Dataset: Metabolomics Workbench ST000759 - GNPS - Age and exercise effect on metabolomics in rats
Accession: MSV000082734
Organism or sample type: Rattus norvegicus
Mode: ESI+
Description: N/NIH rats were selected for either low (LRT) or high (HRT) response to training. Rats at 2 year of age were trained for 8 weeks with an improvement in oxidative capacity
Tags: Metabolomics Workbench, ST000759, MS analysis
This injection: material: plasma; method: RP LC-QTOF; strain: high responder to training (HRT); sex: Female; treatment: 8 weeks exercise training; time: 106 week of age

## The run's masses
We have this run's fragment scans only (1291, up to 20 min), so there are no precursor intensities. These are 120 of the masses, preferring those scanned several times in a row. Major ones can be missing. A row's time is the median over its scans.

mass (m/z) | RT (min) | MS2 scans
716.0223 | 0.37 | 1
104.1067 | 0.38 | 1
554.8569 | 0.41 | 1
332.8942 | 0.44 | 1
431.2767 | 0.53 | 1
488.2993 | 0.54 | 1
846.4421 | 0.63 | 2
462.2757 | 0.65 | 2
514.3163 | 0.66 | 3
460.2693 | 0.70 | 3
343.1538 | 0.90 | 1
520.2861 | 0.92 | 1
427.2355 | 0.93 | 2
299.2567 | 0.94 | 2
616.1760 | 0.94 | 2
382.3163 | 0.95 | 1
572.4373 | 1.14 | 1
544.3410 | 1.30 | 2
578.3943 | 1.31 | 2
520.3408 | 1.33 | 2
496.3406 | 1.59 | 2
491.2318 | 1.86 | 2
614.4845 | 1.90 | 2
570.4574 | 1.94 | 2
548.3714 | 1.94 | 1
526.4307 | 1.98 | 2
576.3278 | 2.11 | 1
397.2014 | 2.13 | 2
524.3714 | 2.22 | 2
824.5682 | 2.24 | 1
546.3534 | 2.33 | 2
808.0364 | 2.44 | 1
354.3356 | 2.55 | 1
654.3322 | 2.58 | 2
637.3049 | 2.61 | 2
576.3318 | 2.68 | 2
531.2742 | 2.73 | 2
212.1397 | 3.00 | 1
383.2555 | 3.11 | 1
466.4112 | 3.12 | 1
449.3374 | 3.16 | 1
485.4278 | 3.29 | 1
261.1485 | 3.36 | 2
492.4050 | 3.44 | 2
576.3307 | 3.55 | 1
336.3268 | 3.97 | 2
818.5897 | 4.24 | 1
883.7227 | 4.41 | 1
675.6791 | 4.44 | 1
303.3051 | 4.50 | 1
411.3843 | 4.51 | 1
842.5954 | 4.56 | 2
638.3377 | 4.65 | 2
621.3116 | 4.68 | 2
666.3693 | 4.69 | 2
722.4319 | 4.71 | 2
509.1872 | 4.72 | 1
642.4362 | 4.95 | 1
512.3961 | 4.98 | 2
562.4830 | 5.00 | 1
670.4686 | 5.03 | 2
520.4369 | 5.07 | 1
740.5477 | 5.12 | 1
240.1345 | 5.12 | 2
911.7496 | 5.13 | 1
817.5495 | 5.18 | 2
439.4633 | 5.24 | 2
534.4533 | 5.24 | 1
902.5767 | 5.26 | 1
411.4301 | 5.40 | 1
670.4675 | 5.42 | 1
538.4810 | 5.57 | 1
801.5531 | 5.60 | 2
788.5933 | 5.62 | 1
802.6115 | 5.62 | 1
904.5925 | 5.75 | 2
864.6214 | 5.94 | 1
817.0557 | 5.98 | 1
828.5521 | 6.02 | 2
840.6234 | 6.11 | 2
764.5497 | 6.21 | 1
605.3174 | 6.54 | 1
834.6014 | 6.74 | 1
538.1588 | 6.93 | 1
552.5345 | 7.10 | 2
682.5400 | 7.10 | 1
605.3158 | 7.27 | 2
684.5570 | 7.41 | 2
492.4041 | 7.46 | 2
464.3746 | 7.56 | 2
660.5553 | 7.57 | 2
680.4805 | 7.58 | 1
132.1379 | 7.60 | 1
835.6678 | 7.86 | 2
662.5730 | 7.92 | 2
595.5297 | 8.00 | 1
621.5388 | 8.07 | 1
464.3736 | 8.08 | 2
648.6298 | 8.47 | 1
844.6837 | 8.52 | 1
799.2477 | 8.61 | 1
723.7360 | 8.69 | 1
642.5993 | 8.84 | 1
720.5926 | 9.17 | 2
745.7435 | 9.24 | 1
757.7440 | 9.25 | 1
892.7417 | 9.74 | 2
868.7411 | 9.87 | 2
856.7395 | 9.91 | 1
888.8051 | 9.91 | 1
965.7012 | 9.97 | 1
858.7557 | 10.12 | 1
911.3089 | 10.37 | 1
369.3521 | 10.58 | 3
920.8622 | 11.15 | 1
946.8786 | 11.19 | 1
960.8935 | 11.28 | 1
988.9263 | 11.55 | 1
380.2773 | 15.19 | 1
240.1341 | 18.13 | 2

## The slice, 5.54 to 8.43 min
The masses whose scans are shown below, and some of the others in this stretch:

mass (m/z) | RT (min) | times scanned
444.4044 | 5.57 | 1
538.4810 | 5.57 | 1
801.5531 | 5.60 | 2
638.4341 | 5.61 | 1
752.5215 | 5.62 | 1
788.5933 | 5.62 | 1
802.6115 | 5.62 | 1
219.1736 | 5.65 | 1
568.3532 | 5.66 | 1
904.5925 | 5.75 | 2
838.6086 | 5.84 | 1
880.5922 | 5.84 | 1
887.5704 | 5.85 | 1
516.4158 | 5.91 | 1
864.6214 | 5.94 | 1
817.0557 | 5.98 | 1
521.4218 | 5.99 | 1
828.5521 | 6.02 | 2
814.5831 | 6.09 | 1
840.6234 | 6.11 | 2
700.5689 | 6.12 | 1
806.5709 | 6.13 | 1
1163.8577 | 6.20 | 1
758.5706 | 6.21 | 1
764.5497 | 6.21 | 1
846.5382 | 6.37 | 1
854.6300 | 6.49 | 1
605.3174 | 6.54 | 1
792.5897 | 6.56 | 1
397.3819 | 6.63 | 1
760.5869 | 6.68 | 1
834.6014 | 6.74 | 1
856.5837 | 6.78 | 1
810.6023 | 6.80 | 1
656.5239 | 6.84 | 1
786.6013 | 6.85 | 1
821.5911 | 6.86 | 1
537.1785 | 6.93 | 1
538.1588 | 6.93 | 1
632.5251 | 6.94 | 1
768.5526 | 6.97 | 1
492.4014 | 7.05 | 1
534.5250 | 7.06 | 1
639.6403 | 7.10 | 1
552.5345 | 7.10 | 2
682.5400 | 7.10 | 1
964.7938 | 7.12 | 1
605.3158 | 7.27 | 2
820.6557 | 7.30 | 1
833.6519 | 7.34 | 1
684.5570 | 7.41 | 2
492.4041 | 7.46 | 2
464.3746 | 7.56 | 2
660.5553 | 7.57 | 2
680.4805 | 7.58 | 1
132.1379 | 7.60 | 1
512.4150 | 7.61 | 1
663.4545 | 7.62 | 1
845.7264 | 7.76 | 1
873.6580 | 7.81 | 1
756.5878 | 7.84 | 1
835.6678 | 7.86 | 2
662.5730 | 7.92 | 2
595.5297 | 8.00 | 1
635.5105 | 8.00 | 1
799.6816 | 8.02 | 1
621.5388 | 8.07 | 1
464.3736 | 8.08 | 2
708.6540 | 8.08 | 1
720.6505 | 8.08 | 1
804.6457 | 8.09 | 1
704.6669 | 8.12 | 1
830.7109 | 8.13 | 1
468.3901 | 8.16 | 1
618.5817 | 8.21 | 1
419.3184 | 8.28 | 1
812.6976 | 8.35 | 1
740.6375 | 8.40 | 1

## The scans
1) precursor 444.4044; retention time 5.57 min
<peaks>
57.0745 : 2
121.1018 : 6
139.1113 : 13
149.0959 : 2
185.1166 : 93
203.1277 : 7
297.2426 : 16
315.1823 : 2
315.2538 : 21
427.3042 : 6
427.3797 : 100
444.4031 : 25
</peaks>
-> Ion C26H54NO4+, likely [M+NH4]+ of C26H50O4; structure open. Likely class: Fatty Acyls.
Peak formulas, by exact mass:
  121.1018 = C9H13+
  139.1113 = C9H15O+
  185.1166 = C10H17O3+
  203.1277 = C10H19O4+
  315.2538 = C18H35O4+
  427.3797 = C26H51O4+ (NH3 lost)
  444.4031 = C26H54NO4+ precursor

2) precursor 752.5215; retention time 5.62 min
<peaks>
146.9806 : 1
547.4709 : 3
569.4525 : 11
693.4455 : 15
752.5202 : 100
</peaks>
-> Ion C40H76NNaO8P+, likely [M+Na]+ of C40H76NO8P; structure open. Likely class: Glycerophospholipids.
Peak formulas, by exact mass:
  693.4455 = C37H67NaO8P+ (C3H9N lost)
  752.5202 = C40H76NNaO8P+ precursor

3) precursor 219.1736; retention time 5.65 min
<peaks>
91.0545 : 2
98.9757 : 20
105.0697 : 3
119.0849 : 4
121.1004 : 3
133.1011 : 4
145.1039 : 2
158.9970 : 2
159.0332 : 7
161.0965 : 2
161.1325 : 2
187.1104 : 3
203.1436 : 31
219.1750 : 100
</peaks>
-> Ion formula C15H23O+; adduct and structure open.
Peak formulas, by exact mass:
  91.0545 = C7H7+
  105.0697 = C8H9+
  119.0849 = C9H11+
  121.1004 = C9H13+ (C6H10O lost)
  133.1011 = C10H13+ (C5H10O lost)
  161.0965 = C11H13O+ (C4H10 lost)
  161.1325 = C12H17+ (C3H6O lost)
  203.1436 = C14H19O+ (CH4 lost)
  219.1750 = C15H23O+ precursor

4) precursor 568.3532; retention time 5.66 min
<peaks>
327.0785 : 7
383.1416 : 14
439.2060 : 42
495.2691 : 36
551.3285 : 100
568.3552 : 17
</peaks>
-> Ion C34H51NO4P+, likely [M+NH4]+ of C34H47O4P; structure open.
Peak formulas, by exact mass:
  327.0785 = C18H16O4P+
  383.1416 = C22H24O4P+
  439.2060 = C26H32O4P+
  495.2691 = C30H40O4P+ (C4H11N lost)
  551.3285 = C34H48O4P+ (NH3 lost)
  568.3552 = C34H51NO4P+ precursor
Possible structures for C34H47O4P [M+NH4]+ (probability):
  bis(2,4-ditert-butylphenyl) phenyl phosphate, CC(C)(C)c1ccc(OP(=O)(Oc2ccccc2)Oc2ccc(C(C)(C)C)cc2C(C)(C)C)c(C(C)(C)C)c1, p=22%
  CC(C)(C)c1ccc(OP(=O)(Oc2ccc(C(C)(C)C)cc2)Oc2ccc(C(C)(C)C)cc2C(C)(C)C)cc1 (in silico), p=12%
  not listed, p=66%

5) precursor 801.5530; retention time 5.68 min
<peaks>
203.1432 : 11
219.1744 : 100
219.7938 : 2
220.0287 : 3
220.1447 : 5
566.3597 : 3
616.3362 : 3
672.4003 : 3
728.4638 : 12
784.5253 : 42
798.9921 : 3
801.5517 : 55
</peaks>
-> [M+NH4]+ of C48H69N3O6; best candidate, uncertain: Irganox 3114, CC(C)(C)c1cc(Cn2c(=O)n(Cc3cc(C(C)(C)C)c(O)c(C(C)(C)C)c3)c(=O)n(Cc3cc(C(C)(C)C)c(O)c(C(C)(C)C)c3)c2=O)cc(C(C)(C)C)c1O. Likely class: Benzene and substituted derivatives.
Peak formulas, by exact mass:
  203.1432 = C14H19O+
  219.1744 = C15H23O+
  220.1447 = C12H18N3O+
  728.4638 = C44H62N3O6+ (C4H11N lost)
  784.5253 = C48H70N3O6+ (NH3 lost)
  801.5517 = C48H73N4O6+ precursor
Possible structures for C48H69N3O6 [M+NH4]+ (probability):
  Irganox 3114, CC(C)(C)c1cc(Cn2c(=O)n(Cc3cc(C(C)(C)C)c(O)c(C(C)(C)C)c3)c(=O)n(Cc3cc(C(C)(C)C)c(O)c(C(C)(C)C)c3)c2=O)cc(C(C)(C)C)c1O, p=66%
  not listed, p=34%

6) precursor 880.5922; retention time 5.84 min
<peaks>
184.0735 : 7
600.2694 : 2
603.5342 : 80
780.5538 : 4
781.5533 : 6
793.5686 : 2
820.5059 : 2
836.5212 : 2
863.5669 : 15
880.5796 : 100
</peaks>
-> [M+NH4]+ of PI 36:2, C45H83O13P (rule-based lipid annotation).
Peak formulas, by exact mass:
  603.5342 = C39H71O4+
  780.5538 = C44H79NO8P+
  863.5669 = C45H84O13P+ (NH3 lost)

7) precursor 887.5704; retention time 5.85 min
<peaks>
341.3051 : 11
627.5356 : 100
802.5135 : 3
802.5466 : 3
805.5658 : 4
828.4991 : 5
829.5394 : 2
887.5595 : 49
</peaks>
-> Tentatively the lipid PI 38:4 (C47H83O13P, [M+H]+).
Peak formulas, by exact mass:
  341.3051 = C21H41O3+
  627.5356 = C41H71O4+
  887.5595 = C47H84O13P+ precursor

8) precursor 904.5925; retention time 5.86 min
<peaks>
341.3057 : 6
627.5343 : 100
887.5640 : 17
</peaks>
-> Ion C47H87NO13P+, likely [M+NH4]+ of C47H83O13P; structure open. Likely class: Glycerophospholipids.
Peak formulas, by exact mass:
  341.3057 = C21H41O3+
  627.5343 = C41H71O4+
  887.5640 = C47H84O13P+ (NH3 lost)

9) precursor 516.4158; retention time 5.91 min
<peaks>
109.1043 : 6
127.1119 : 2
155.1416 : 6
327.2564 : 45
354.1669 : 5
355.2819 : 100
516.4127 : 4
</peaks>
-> Tentative formulas, best first: C31H54N3O3+ 0.11. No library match.

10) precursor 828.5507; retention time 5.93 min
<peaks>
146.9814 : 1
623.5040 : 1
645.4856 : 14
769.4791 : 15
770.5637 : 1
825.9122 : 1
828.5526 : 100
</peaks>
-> Ion C46H80NNaO8P+, likely [M+Na]+ of C46H80NO8P; structure open. Likely class: Glycerophospholipids.
Peak formulas, by exact mass:
  146.9814 = C2H5NaO4P+
  769.4791 = C43H71NaO8P+ (C3H9N lost)
  828.5526 = C46H80NNaO8P+ precursor

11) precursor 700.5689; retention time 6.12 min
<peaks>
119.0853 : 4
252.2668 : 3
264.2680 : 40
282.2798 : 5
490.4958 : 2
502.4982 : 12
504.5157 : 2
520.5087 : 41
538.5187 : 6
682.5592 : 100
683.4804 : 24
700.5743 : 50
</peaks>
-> Fragments are those of a hexosylceramide. Mass fits HexCer 18:1;O2/16:0, C40H77NO8, as [M+H]+.
Peak formulas, by exact mass:
  264.2680 = C18H34N+
  282.2798 = C18H36NO+
  502.4982 = C34H64NO+
  520.5087 = C34H66NO2+
  538.5187 = C34H68NO3+
  682.5592 = C40H76NO7+ (H2O lost)
  700.5743 = C40H78NO8+ precursor

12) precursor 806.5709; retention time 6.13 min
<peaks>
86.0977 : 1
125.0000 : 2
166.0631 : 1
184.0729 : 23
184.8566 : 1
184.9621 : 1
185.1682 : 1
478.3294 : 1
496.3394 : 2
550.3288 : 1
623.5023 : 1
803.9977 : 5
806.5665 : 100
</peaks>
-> Level 3: PC 38:6 | C46H80NO8P | [M+H]+.
Peak formulas, by exact mass:
  125.0000 = C2H6O4P+
  184.0729 = C5H15NO4P+
  806.5665 = C46H81NO8P+ precursor

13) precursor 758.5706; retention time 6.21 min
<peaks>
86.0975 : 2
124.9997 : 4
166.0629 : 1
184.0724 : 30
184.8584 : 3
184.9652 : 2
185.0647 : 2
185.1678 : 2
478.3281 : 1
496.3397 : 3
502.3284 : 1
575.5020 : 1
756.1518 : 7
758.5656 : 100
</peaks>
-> PC 34:2, C42H80NO8P, [M+H]+; phosphatidylcholine by its class-specific fragments.
Peak formulas, by exact mass:
  86.0975 = C5H12N+
  124.9997 = C2H6O4P+
  184.0724 = C5H15NO4P+
  496.3397 = C24H51NO7P+
  758.5656 = C42H81NO8P+ precursor

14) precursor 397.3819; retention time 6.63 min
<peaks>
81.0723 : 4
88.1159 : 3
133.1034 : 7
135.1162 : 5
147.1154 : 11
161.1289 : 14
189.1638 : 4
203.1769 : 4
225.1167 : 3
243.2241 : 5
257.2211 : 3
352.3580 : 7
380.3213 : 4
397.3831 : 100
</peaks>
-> Tentative composition C29H49+.

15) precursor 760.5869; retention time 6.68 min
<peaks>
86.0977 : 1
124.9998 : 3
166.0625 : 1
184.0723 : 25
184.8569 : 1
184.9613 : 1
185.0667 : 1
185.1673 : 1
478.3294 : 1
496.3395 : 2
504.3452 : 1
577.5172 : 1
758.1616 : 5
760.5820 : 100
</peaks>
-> Fragments are those of a phosphatidylcholine. Mass fits PC 34:1, C42H82NO8P, as [M+H]+.
Peak formulas, by exact mass:
  124.9998 = C2H6O4P+
  184.0723 = C5H15NO4P+
  496.3395 = C24H51NO7P+
  760.5820 = C42H83NO8P+ precursor

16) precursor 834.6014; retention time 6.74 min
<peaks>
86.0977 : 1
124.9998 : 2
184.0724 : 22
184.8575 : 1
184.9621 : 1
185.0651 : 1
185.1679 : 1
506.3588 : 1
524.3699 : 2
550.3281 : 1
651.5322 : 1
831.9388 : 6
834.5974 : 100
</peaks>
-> [M+H]+ of PC 40:6, C48H84NO8P (rule-based lipid annotation).
Peak formulas, by exact mass:
  124.9998 = C2H6O4P+
  184.0724 = C5H15NO4P+
  524.3699 = C26H55NO7P+
  834.5974 = C48H85NO8P+ precursor

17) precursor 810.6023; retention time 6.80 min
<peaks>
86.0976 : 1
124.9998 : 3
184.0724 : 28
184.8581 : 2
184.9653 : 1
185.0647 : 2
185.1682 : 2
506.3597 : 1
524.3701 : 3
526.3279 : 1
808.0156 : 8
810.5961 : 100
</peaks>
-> Fragments are those of a phosphatidylcholine. Mass fits PC 38:4, C46H84NO8P, as [M+H]+.
Peak formulas, by exact mass:
  124.9998 = C2H6O4P+
  184.0724 = C5H15NO4P+
  524.3701 = C26H55NO7P+
  810.5961 = C46H85NO8P+ precursor

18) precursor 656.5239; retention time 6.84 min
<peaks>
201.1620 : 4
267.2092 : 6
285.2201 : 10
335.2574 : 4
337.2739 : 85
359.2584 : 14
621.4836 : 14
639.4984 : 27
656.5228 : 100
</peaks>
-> Ion C41H70NO5+, likely [M+NH4]+ of C41H66O5; structure open. Likely class: Glycerolipids.
Peak formulas, by exact mass:
  285.2201 = C20H29O+
  335.2574 = C21H35O3+
  337.2739 = C21H37O3+
  359.2584 = C23H35O3+
  639.4984 = C41H67O5+ (NH3 lost)
  656.5228 = C41H70NO5+ precursor

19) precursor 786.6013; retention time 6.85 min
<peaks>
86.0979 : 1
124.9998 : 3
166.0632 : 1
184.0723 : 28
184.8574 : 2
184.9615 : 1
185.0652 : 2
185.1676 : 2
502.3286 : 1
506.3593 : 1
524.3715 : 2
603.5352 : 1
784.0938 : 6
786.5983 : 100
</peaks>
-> Fragments are those of a phosphatidylcholine. Mass fits PC 36:2, C44H84NO8P, as [M+H]+.
Peak formulas, by exact mass:
  124.9998 = C2H6O4P+
  184.0723 = C5H15NO4P+
  524.3715 = C26H55NO7P+
  786.5983 = C44H85NO8P+ precursor

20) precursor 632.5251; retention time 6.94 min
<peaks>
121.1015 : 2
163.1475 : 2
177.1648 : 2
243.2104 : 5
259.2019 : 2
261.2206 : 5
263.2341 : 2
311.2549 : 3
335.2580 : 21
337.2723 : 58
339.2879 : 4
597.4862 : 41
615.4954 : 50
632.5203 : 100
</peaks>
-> Level 3: DG 18:2_18:3 | C39H66O5 | [M+NH4]+.
Peak formulas, by exact mass:
  243.2104 = C18H27+
  261.2206 = C18H29O+
  335.2580 = C21H35O3+
  337.2723 = C21H37O3+
  339.2879 = C21H39O3+
  597.4862 = C39H65O4+ (H2O + NH3 lost)
  615.4954 = C39H67O5+ (NH3 lost)
  632.5203 = C39H70NO5+ precursor

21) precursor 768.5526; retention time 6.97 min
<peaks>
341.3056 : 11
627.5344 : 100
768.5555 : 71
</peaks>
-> Ion formula C43H79NO8P+; adduct and structure open. Likely class: Glycerophospholipids.
Peak formulas, by exact mass:
  341.3056 = C21H41O3+
  627.5344 = C41H71O4+
  768.5555 = C43H79NO8P+ precursor

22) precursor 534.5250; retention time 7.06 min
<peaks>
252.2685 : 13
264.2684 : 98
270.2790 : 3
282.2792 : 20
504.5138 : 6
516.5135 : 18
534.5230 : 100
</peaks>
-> Ion formula C35H68NO2+; adduct and structure open. Likely class: Sphingolipids.
Peak formulas, by exact mass:
  252.2685 = C17H34N+
  264.2684 = C18H34N+
  282.2792 = C18H36NO+
  504.5138 = C34H66NO+ (CH2O lost)
  516.5135 = C35H66NO+ (H2O lost)
  534.5230 = C35H68NO2+ precursor

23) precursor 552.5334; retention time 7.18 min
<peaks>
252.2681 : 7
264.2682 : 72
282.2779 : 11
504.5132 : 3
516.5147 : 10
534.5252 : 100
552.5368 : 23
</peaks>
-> [M+H]+ of Cer 18:1;O2/17:0, C35H69NO3 (rule-based lipid annotation).
Peak formulas, by exact mass:
  252.2681 = C17H34N+
  264.2682 = C18H34N+
  282.2779 = C18H36NO+
  516.5147 = C35H66NO+ (2 H2O lost)
  534.5252 = C35H68NO2+ (H2O lost)
  552.5368 = C35H70NO3+ precursor

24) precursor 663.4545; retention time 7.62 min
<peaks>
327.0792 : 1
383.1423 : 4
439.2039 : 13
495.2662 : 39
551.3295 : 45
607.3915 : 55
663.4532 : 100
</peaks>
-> [M+H]+, C42H63O4P, C(C)(C)(C)c1cc(C(C)(C)C)ccc1OP(=O)(Oc1ccc(C(C)(C)C)cc1C(C)(C)C)Oc1ccc(C(C)(C)C)cc1C(C)(C)C, Tris(2,4-di-tert-butylphenyl)phosphate [level 2].
Peak formulas, by exact mass:
  383.1423 = C22H24O4P+
  439.2039 = C26H32O4P+
  495.2662 = C30H40O4P+
  551.3295 = C34H48O4P+
  607.3915 = C38H56O4P+ (C4H8 lost)
  663.4532 = C42H64O4P+ precursor

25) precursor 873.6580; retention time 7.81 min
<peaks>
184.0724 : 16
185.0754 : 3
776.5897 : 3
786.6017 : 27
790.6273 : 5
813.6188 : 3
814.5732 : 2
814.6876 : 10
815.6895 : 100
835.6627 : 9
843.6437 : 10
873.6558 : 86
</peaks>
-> Tentative composition C50H92NNaO7P+. What was isolated is the M+1 isotope of that ion.

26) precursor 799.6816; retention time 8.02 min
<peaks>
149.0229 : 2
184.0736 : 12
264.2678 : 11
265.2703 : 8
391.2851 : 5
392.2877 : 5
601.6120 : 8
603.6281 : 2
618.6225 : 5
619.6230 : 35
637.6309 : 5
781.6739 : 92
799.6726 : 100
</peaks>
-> Tentative composition C47H92NO8+. What was isolated is the M+1 isotope of that ion.

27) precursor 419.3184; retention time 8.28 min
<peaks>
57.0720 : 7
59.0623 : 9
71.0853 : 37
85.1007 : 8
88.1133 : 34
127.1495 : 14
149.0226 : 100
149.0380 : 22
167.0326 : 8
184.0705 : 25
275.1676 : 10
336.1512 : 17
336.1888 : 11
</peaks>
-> Low-mass fragments fit 85.1007 C6H13+, 71.0853 C5H11+. Formula: undetermined. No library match.

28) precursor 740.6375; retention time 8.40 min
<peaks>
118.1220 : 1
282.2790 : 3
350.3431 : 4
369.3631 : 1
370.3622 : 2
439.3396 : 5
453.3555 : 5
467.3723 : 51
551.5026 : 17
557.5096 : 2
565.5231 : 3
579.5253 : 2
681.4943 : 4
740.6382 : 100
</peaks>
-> Tentative composition C44H86NO7+.
Peak formulas, by exact mass:
  282.2790 = C18H36NO+
  350.3431 = C23H44NO+
  439.3396 = C26H47O5+
  453.3555 = C27H49O5+
  467.3723 = C28H51O5+
  551.5026 = C35H67O4+
  565.5231 = C36H69O4+
  740.6382 = C44H86NO7+ precursor

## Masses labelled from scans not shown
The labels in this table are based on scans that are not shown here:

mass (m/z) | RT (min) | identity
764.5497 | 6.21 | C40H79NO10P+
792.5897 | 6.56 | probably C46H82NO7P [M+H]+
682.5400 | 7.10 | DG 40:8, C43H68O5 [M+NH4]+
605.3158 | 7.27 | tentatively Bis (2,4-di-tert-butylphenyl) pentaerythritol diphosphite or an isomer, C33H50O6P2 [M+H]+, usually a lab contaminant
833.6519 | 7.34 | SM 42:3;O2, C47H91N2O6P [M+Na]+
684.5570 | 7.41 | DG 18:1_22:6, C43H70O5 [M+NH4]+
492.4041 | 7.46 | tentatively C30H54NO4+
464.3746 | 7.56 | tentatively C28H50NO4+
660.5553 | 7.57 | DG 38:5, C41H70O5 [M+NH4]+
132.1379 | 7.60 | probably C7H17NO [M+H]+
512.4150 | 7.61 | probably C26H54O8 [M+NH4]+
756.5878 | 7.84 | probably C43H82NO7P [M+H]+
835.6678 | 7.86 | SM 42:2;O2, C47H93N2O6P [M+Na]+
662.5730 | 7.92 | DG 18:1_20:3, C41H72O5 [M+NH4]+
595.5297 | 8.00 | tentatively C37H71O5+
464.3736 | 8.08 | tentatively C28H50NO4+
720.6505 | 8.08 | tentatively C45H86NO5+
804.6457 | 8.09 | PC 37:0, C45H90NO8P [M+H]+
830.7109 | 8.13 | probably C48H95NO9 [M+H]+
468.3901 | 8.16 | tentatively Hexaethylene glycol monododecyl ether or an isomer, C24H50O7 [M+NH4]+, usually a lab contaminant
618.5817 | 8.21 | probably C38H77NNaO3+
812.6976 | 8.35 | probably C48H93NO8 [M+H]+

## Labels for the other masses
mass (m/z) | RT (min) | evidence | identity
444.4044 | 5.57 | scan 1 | probably C26H50O4 [M+NH4]+
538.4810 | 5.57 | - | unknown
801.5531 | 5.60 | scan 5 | tentatively Irganox 3114, C48H69N3O6 [M+NH4]+, usually a lab contaminant
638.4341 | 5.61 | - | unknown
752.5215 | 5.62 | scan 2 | probably C40H76NO8P [M+Na]+
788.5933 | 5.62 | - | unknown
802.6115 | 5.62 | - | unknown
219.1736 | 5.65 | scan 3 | C15H23O+
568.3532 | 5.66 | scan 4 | probably C34H47O4P [M+NH4]+
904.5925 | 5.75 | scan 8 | probably C47H83O13P [M+NH4]+
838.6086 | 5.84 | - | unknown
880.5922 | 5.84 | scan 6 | PI 36:2, C45H83O13P [M+NH4]+
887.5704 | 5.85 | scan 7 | tentatively PI 38:4, C47H83O13P [M+H]+
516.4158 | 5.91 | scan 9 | unknown
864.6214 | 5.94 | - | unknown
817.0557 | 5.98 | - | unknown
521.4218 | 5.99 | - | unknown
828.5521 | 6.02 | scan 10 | probably C46H80NO8P [M+Na]+
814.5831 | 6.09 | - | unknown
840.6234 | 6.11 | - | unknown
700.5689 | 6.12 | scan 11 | HexCer 18:1;O2/16:0, C40H77NO8 [M+H]+
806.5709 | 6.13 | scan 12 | PC 38:6, C46H80NO8P [M+H]+
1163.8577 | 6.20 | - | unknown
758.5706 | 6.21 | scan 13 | PC 34:2, C42H80NO8P [M+H]+
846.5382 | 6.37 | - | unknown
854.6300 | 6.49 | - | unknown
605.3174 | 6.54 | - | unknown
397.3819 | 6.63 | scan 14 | tentatively C29H49+
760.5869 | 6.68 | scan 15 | PC 34:1, C42H82NO8P [M+H]+
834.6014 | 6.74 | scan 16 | PC 40:6, C48H84NO8P [M+H]+
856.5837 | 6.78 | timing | probably [M+Na]+ of the molecule that gives 834.6014 (PC 40:6)
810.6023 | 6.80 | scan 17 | PC 38:4, C46H84NO8P [M+H]+
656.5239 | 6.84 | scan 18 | probably C41H66O5 [M+NH4]+
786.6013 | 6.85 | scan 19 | PC 36:2, C44H84NO8P [M+H]+
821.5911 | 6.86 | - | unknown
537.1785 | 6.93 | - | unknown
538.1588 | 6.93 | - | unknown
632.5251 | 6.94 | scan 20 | DG 18:2_18:3, C39H66O5 [M+NH4]+
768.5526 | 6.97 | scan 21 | C43H79NO8P+
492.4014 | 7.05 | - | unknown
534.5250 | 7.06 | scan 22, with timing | probably [M+H-H2O]+ of the molecule that gives 552.5345 (Cer 18:1;O2/17:0)
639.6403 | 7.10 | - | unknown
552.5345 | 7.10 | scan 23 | Cer 18:1;O2/17:0, C35H69NO3 [M+H]+
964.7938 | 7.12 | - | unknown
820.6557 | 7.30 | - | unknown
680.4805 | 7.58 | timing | probably [M+NH4]+ of the molecule that gives 663.4545 (putatively Tris(2,4-di-tert-butylphenyl)phosphate), usually a lab contaminant
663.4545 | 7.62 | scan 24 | putatively Tris(2,4-di-tert-butylphenyl)phosphate, C42H63O4P [M+H]+, usually a lab contaminant
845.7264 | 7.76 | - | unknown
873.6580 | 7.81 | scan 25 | perhaps an isotope peak of C50H92NNaO7P+
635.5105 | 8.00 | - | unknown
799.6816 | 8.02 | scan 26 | perhaps an isotope peak of C47H92NO8+
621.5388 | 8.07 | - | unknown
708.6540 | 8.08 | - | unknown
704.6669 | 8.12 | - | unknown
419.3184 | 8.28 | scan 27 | unknown
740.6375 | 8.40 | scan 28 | tentatively C44H86NO7+

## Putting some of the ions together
- At 6.74 min, 2 masses probably come from one molecule, PC 40:6 (C48H84NO8P): 834.6014 [M+H]+ and 856.5837 [M+Na]+.
- At 7.10 min, 2 masses probably come from one molecule, Cer 18:1;O2/17:0 (C35H69NO3): 552.5345 [M+H]+ and 534.5250 [M+H-H2O]+.
- At 7.62 min, 2 masses probably come from one molecule, putatively Tris(2,4-di-tert-butylphenyl)phosphate (C42H63O4P), usually a lab contaminant: 663.4545 [M+H]+ and 680.4805 [M+NH4]+.